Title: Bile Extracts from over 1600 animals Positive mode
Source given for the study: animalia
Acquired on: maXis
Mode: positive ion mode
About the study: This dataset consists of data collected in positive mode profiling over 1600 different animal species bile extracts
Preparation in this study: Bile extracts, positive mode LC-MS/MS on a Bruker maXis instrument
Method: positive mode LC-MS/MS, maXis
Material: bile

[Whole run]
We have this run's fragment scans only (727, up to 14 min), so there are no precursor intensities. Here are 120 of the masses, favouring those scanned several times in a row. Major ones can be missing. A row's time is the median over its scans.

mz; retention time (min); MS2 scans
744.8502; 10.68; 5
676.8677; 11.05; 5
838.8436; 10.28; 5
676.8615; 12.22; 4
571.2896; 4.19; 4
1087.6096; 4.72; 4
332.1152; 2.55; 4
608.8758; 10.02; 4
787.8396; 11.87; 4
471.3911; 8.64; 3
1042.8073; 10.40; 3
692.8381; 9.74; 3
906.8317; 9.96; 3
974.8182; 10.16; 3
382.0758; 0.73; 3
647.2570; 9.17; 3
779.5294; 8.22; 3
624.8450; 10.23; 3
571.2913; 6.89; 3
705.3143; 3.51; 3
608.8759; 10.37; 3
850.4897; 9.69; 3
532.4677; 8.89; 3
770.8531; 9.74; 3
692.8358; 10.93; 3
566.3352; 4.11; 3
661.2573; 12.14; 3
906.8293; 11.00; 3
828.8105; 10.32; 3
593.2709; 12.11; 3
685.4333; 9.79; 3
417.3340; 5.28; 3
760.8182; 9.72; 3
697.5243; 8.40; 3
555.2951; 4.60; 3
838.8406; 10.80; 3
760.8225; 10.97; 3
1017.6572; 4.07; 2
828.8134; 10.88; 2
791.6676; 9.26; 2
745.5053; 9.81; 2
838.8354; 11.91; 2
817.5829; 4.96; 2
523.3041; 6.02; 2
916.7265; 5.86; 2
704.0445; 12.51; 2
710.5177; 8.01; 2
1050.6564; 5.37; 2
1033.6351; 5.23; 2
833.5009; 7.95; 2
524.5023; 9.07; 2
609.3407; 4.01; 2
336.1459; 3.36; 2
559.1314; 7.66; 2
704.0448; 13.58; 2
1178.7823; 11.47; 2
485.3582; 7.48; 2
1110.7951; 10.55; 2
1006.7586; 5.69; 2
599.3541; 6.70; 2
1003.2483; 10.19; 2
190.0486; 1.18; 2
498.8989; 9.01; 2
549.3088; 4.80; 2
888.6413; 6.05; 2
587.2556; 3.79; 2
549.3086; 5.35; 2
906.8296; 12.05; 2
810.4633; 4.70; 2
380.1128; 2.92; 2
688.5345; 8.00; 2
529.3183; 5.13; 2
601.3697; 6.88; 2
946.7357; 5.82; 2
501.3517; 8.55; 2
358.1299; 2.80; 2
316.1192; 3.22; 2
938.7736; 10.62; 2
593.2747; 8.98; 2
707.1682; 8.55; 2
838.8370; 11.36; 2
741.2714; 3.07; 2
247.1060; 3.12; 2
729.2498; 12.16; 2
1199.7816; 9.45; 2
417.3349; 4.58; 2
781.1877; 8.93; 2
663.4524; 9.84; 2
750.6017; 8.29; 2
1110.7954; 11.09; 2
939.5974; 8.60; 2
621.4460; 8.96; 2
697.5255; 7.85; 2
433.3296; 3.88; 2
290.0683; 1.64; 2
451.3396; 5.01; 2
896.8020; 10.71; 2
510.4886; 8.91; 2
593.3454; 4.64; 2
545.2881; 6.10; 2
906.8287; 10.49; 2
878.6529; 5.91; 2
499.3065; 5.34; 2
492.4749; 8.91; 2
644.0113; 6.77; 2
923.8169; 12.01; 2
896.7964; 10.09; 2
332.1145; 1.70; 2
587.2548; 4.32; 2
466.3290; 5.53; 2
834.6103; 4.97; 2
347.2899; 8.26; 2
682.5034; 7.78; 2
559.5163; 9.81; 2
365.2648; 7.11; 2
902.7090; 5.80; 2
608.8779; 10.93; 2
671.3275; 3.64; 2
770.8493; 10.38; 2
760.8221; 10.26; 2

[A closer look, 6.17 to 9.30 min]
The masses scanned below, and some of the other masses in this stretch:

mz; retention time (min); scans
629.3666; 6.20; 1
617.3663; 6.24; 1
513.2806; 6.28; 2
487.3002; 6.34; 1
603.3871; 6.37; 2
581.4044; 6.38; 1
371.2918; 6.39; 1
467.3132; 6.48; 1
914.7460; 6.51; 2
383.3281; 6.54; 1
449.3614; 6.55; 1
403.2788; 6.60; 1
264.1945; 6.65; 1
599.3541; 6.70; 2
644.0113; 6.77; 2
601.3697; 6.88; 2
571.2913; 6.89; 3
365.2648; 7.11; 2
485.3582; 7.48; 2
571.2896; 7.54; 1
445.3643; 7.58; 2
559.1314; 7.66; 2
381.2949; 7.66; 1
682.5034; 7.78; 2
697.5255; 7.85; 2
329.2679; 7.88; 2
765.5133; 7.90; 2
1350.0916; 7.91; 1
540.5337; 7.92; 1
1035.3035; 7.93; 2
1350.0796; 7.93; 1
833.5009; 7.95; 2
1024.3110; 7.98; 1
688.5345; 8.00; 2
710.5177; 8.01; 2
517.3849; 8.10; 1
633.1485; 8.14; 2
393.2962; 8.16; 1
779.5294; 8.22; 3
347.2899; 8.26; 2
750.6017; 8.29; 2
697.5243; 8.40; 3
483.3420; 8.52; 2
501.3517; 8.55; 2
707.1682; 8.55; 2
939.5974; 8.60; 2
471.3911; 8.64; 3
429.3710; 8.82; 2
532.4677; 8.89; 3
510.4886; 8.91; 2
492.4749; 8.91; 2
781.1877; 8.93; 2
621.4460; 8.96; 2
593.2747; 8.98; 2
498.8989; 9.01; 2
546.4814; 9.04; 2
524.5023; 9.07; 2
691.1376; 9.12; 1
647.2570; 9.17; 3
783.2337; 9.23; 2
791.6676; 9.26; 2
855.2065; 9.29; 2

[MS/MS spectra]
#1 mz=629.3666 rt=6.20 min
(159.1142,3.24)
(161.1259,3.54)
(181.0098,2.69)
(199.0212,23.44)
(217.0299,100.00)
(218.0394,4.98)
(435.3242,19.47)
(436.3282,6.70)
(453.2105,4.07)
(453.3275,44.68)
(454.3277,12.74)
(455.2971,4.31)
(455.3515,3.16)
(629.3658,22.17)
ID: Tentative composition C34H54NaO9+.
Peak formulas, by exact mass: 629.3658 = C34H54NaO9+ (precursor) | 199.0212 = C6H8NaO6+

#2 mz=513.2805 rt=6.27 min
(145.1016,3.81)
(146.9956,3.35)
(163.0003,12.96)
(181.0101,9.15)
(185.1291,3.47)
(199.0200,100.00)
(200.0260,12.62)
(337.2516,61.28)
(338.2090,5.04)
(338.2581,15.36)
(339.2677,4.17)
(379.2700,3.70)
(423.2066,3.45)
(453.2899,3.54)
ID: Tentative composition C28H42NaO7+.
Peak formulas, by exact mass: 199.0200 = C6H8NaO6+ | 181.0101 = C6H6NaO5+ | 163.0003 = C6H4NaO4+

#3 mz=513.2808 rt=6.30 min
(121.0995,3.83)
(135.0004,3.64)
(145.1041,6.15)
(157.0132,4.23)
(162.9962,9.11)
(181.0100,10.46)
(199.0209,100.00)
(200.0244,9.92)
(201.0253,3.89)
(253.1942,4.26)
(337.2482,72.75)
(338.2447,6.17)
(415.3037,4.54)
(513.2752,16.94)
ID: Tentative composition C28H42NaO7+.
Peak formulas, by exact mass: 337.2482 = C22H34NaO+ | 199.0209 = C6H8NaO6+ | 181.0100 = C6H6NaO5+ | 157.0132 = C6H5O5+

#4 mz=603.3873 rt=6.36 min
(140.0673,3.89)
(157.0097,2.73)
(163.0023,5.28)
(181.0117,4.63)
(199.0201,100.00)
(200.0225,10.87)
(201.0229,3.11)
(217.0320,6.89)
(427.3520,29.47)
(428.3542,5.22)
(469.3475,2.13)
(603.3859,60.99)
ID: Ion C33H56NaO8+, likely [M+Na]+ of C33H56O8; structure open. Class: Steroids and steroid derivatives.
Peak formulas, by exact mass: 603.3859 = C33H56NaO8+ (precursor) | 427.3520 = C27H48NaO2+ | 199.0201 = C6H8NaO6+

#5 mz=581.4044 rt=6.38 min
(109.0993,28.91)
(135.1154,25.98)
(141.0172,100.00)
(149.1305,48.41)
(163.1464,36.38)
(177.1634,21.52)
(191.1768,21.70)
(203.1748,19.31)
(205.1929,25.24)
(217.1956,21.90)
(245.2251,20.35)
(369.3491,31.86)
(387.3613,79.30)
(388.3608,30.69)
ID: Appears at about the same time as scan 4, and the two masses fit one molecule, C33H56O8, as [M+Na]+ there and [M+H]+ here. So this ion is probably C33H57O8+.
Peak formulas, by exact mass: 387.3613 = C27H47O+ | 369.3491 = C27H45+ | 245.2251 = C18H29+ | 217.1956 = C16H25+ | 205.1929 = C15H25+ | 177.1634 = C13H21+ | 163.1464 = C12H19+ | 141.0172 = C6H5O4+ | 135.1154 = C10H15+

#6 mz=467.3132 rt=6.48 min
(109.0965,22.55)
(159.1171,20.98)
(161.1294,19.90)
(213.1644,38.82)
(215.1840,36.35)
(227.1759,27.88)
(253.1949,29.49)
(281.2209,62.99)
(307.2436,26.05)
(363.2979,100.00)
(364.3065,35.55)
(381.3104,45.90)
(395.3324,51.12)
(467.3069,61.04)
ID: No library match. No formula scored well. Precursor loses C3H2O3 to 381.3104. Small ions: 159.1171 C12H15+.

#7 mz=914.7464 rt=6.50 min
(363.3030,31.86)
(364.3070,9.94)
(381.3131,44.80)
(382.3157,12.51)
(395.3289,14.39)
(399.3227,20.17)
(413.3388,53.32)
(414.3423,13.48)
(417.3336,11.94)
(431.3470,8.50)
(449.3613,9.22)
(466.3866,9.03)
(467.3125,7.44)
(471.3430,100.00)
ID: Tentative composition C56H100NO8+. Class: Steroids and steroid derivatives. Another ion of the same compound would help confirm this.
Peak formulas, by exact mass: 471.3430 = C30H47O4+ | 467.3125 = C30H43O4+ | 466.3866 = C28H52NO4+ | 449.3613 = C28H49O4+ | 417.3336 = C27H45O3+ | 413.3388 = C28H45O2+ | 399.3227 = C27H43O2+ | 395.3289 = C28H43O+ | 381.3131 = C27H41O+ | 363.3030 = C27H39+

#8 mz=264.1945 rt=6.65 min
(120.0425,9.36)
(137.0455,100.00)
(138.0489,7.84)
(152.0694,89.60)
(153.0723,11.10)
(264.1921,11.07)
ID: Ion C16H26NO2+, likely [M+H]+ of C16H25NO2; structure open.
Peak formulas, by exact mass: 152.0694 = C8H10NO2+

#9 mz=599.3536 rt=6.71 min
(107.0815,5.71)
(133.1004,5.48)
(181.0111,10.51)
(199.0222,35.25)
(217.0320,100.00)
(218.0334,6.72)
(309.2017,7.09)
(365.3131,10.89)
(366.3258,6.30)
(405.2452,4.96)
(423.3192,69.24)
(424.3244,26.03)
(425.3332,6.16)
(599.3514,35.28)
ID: Ion C33H52NaO8+, likely [M+Na]+ of C33H52O8; structure open.
Candidates for C33H52O8 [M+Na]+, with the chance of each: calcidiol 25-O-(beta-glucuronide), C=C1CCC(O)CC1=CC=C1CCCC2(C)C1CCC2C(C)CCCC(C)(C)OC1OC(C(=O)O)C(O)C(O)C1O: 15% | calcidiol 3-O-(beta-glucuronide), C=C1CCC(OC2OC(C(=O)O)C(O)C(O)C2O)CC1=CC=C1CCCC2(C)C1CCC2C(C)CCCC(C)(C)O: 9% | 1-Hydroxyvitamin D3 3-glucopyranoside, C=C1C(=CC=C2CCCC3(C)C2CCC3C(C)CCCC(C)C)CC(OC2OC(C(=O)O)C(O)C(O)C2O)CC1O: 4% | C=C1CC(O)CCC1=CC=C1CCCC2(C)C1CCC2C(C)CCCC(C)(C)OC1OC(C(=O)O)C(O)C(O)C1O: 3% | other: 69%
Peak formulas, by exact mass: 599.3514 = C33H52NaO8+ (precursor) | 423.3192 = C27H44NaO2+ | 309.2017 = C16H30NaO4+ | 133.1004 = C10H13+

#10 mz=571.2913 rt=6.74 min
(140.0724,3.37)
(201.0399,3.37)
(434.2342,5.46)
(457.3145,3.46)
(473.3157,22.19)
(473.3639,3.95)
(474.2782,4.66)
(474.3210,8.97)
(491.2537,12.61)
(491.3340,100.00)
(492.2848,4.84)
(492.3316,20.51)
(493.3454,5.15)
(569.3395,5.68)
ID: Ion C27H48NaO9S+, likely [M+Na]+ of C27H48O9S; structure open. Class: Steroids and steroid derivatives.
Peak formulas, by exact mass: 491.3340 = C27H48NaO6+

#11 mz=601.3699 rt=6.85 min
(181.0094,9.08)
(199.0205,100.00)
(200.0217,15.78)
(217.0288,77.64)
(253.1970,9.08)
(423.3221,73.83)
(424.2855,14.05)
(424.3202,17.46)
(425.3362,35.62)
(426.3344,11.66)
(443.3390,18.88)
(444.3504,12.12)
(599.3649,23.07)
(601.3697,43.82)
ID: Tentative composition C33H54NaO8+. A better scan would help confirm this.
Peak formulas, by exact mass: 601.3697 = C33H54NaO8+ (precursor) | 443.3390 = C25H47O6+ | 425.3362 = C27H46NaO2+ | 253.1970 = C19H25+ | 199.0205 = C6H8NaO6+ | 181.0094 = C6H6NaO5+

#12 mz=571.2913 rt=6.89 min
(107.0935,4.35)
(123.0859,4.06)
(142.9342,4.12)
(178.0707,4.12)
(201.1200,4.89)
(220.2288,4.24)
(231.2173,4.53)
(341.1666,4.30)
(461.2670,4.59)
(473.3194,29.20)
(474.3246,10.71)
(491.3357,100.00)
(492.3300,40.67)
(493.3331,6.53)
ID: Ion C27H48NaO9S+, likely [M+Na]+ of C27H48O9S; structure open. Class: Steroids and steroid derivatives.
Peak formulas, by exact mass: 491.3357 = C27H48NaO6+ | 473.3194 = C27H46NaO5+

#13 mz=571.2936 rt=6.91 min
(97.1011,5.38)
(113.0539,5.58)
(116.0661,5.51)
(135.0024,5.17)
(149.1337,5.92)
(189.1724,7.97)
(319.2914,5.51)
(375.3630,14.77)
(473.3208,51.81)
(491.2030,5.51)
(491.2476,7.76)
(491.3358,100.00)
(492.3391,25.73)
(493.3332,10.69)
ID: Ion C27H48NaO9S+, likely [M+Na]+ of C27H48O9S; structure open. Class: Steroids and steroid derivatives.
Peak formulas, by exact mass: 491.3358 = C27H48NaO6+ | 473.3208 = C27H46NaO5+ | 149.1337 = C11H17+ | 97.1011 = C7H13+

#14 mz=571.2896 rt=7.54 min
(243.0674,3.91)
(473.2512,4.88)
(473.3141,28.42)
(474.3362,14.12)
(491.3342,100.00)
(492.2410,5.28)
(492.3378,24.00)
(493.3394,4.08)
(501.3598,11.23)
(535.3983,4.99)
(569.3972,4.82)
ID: Ion C27H48NaO9S+, likely [M+Na]+ of C27H48O9S; structure open.
Peak formulas, by exact mass: 491.3342 = C27H48NaO6+ | 473.3141 = C25H45O8+

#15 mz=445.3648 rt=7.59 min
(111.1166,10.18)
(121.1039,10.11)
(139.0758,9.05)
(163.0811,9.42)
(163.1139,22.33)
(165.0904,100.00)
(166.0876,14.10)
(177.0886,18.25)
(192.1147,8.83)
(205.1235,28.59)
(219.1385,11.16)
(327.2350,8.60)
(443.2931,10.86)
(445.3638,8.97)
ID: Tentative composition C29H49O3+.
Peak formulas, by exact mass: 445.3638 = C29H49O3+ (precursor) | 219.1385 = C14H19O2+ | 205.1235 = C13H17O2+ | 165.0904 = C10H13O2+ | 139.0758 = C8H11O2+ | 111.1166 = C8H15+

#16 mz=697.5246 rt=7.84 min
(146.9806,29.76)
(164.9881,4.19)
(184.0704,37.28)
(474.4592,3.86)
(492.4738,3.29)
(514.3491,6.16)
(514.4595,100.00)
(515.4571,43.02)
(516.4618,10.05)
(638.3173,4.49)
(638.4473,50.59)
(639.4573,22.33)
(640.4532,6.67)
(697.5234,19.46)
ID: Ion C37H75N2NaO6P+, likely [M+Na]+ of C37H75N2O6P; structure open. Class: Sphingolipids.
Peak formulas, by exact mass: 697.5234 = C37H75N2NaO6P+ (precursor) | 638.4473 = C34H66NNaO6P+

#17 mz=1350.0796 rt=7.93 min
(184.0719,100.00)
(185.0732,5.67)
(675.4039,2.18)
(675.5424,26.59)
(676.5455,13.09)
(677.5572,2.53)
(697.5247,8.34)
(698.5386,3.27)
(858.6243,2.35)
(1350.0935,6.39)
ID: Tentative composition C74H151N4O12P2+.

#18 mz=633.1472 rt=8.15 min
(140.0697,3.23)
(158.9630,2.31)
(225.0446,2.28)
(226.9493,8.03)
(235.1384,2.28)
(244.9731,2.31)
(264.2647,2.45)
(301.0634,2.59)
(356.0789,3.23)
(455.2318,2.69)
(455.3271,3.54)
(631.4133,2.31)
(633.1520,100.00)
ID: Reads as siloxane background ion. A better scan would help confirm this.

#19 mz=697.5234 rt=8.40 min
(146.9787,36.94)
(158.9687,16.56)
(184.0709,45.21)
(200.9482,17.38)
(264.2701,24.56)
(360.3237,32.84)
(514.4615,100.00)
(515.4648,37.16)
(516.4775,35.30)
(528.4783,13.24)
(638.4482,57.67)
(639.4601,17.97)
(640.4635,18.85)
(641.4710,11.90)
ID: Tentatively the lipid SM 32:1;O2 (C37H75N2O6P, [M+Na]+).
Peak formulas, by exact mass: 640.4635 = C34H68NNaO6P+ | 638.4482 = C34H66NNaO6P+ | 264.2701 = C18H34N+

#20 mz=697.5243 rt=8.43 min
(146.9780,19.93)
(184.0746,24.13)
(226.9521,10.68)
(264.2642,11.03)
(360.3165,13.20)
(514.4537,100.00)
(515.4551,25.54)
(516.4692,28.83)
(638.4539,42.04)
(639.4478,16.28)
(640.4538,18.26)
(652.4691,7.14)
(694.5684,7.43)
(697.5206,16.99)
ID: Ion C37H75N2NaO6P+, likely [M+Na]+ of C37H75N2O6P; structure open.
Peak formulas, by exact mass: 697.5206 = C37H75N2NaO6P+ (precursor) | 652.4691 = C35H68NNaO6P+ | 639.4478 = C33H65N2NaO6P+ | 638.4539 = C34H66NNaO6P+ | 264.2642 = C16H35NNa+

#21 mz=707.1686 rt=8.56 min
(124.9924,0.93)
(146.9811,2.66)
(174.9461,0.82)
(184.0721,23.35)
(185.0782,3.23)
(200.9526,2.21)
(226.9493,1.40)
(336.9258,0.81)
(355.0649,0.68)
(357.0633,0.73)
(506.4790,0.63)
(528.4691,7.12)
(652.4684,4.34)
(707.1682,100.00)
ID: Reads as siloxane background ion. A better scan would help confirm this.

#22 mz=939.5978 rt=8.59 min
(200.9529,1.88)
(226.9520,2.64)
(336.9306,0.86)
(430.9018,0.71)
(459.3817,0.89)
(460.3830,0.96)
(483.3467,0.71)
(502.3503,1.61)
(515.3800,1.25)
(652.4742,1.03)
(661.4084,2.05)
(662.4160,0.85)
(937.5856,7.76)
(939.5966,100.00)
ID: Tentative composition C51H88O13P+. A better scan would help confirm this.

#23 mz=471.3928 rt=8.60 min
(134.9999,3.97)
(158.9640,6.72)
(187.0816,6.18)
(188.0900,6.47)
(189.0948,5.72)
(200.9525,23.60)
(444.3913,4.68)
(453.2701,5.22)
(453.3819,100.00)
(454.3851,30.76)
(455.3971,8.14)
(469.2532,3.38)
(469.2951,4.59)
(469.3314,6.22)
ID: Tentative composition C30H51N2O2+.
Peak formulas, by exact mass: 453.3819 = C30H49N2O+

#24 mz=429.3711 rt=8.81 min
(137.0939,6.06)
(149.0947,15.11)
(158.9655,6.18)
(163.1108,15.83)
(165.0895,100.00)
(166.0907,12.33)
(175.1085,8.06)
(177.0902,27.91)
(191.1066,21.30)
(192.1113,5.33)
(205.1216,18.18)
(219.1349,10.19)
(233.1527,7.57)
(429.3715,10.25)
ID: The ion is C29H49O2+. Class: Prenol lipids.
Candidates for C29H48O2 [M+H]+, with the chance of each: Cc1c(C)c2c(c(C)c1O)CCC(C)(C=CCC(C)CCCC(C)CCCC(C)C)O2: 26% | other: 74%
Peak formulas, by exact mass: 429.3715 = C29H49O2+ (precursor) | 233.1527 = C15H21O2+ | 205.1216 = C13H17O2+ | 191.1066 = C12H15O2+ | 177.0902 = C11H13O2+ | 165.0895 = C10H13O2+ | 163.1108 = C11H15O+ | 149.0947 = C10H13O+

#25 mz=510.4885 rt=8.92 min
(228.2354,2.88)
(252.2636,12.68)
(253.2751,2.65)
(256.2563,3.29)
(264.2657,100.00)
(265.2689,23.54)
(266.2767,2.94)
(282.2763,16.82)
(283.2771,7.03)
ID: The fragments point to ceramide: Cer 18:1;O2/14:0, C32H63NO3, [M+H]+.
Peak formulas, by exact mass: 282.2763 = C18H36NO+ | 264.2657 = C18H34N+

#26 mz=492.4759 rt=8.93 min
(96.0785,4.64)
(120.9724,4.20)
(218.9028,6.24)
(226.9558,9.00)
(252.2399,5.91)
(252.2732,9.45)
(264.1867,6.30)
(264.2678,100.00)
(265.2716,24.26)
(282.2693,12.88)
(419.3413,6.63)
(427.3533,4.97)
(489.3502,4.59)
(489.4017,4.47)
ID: [M+H-H2O]+ of Cer 18:1;O2/14:0, C32H63NO3 (rule-based lipid annotation).
Peak formulas, by exact mass: 264.2678 = C18H34N+

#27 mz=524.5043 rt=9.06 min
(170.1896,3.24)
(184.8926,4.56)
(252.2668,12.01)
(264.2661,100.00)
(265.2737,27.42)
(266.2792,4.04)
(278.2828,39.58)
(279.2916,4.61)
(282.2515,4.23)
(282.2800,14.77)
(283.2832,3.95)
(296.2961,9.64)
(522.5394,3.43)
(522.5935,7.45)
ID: Lipid: Cer 33:1;O2 (C33H65NO3, [M+H]+). Only the total of carbons and double bonds is known.
Peak formulas, by exact mass: 296.2961 = C19H38NO+ | 282.2800 = C18H36NO+ | 278.2828 = C19H36N+ | 264.2661 = C18H34N+ | 252.2668 = C17H34N+

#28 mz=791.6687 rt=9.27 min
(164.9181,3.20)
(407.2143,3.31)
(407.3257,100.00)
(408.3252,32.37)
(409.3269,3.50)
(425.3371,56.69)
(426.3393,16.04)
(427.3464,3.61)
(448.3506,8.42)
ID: The ion is C54H88NaO2+. Class: Steroids and steroid derivatives.
Peak formulas, by exact mass: 407.3257 = C27H44NaO+

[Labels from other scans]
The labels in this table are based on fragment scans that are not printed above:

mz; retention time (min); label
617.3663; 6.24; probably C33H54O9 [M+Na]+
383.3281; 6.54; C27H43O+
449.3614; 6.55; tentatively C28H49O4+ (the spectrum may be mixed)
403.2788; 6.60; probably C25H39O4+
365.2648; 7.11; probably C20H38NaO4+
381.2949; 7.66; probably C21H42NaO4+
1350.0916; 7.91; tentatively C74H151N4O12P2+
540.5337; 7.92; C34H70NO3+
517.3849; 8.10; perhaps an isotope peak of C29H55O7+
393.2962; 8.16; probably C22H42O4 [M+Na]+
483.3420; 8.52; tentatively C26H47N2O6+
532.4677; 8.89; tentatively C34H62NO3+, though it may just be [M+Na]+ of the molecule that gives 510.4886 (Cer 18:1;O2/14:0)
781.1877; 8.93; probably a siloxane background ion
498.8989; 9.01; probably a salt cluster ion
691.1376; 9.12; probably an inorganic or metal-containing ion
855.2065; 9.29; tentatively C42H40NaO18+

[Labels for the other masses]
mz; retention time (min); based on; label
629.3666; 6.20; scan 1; tentatively C34H54NaO9+
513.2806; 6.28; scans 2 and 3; tentatively C28H42NaO7+
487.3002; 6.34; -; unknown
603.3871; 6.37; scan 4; probably C33H56O8 [M+Na]+
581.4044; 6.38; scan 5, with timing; probably [M+H]+ of the molecule that gives 603.3871 (C33H56O8)
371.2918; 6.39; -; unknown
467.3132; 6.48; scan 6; unknown
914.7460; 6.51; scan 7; tentatively C56H100NO8+
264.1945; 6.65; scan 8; probably C16H25NO2 [M+H]+
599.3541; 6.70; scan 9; probably C33H52O8 [M+Na]+
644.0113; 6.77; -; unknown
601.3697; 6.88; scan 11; tentatively C33H54NaO8+
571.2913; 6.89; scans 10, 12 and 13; probably C27H48O9S [M+Na]+
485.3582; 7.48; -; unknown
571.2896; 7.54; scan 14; probably C27H48O9S [M+Na]+
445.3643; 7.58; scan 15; tentatively C29H49O3+
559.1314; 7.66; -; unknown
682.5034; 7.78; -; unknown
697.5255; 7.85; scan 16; probably C37H75N2O6P [M+Na]+
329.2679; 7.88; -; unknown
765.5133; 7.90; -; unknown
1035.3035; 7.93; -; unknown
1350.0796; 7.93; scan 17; tentatively C74H151N4O12P2+
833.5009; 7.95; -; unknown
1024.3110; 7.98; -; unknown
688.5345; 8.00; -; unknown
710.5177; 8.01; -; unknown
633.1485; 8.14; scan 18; probably a siloxane background ion
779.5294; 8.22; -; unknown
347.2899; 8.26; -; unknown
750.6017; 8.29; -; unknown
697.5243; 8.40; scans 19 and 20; tentatively SM 32:1;O2, C37H75N2O6P [M+Na]+
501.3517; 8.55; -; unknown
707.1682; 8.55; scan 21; probably a siloxane background ion
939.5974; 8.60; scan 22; tentatively C51H88O13P+
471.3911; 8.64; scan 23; tentatively C30H51N2O2+
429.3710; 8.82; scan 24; C29H49O2+
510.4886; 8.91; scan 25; Cer 18:1;O2/14:0, C32H63NO3 [M+H]+
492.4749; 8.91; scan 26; Cer 18:1;O2/14:0, C32H63NO3 [M+H-H2O]+
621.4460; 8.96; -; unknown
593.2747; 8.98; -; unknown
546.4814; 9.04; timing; probably [M+Na]+ of the molecule that gives 524.5023 (Cer 33:1;O2)
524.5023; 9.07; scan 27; Cer 33:1;O2, C33H65NO3 [M+H]+
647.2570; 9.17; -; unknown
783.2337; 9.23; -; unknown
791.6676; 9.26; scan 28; C54H88NaO2+

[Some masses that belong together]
- At 6.37 min, 2 masses probably come from one molecule, C33H56O8: 603.3871 [M+Na]+ and 581.4044 [M+H]+.
- At 9.07 min, 2 masses probably come from one molecule, Cer 33:1;O2 (C33H65NO3): 524.5023 [M+H]+ and 546.4814 [M+Na]+.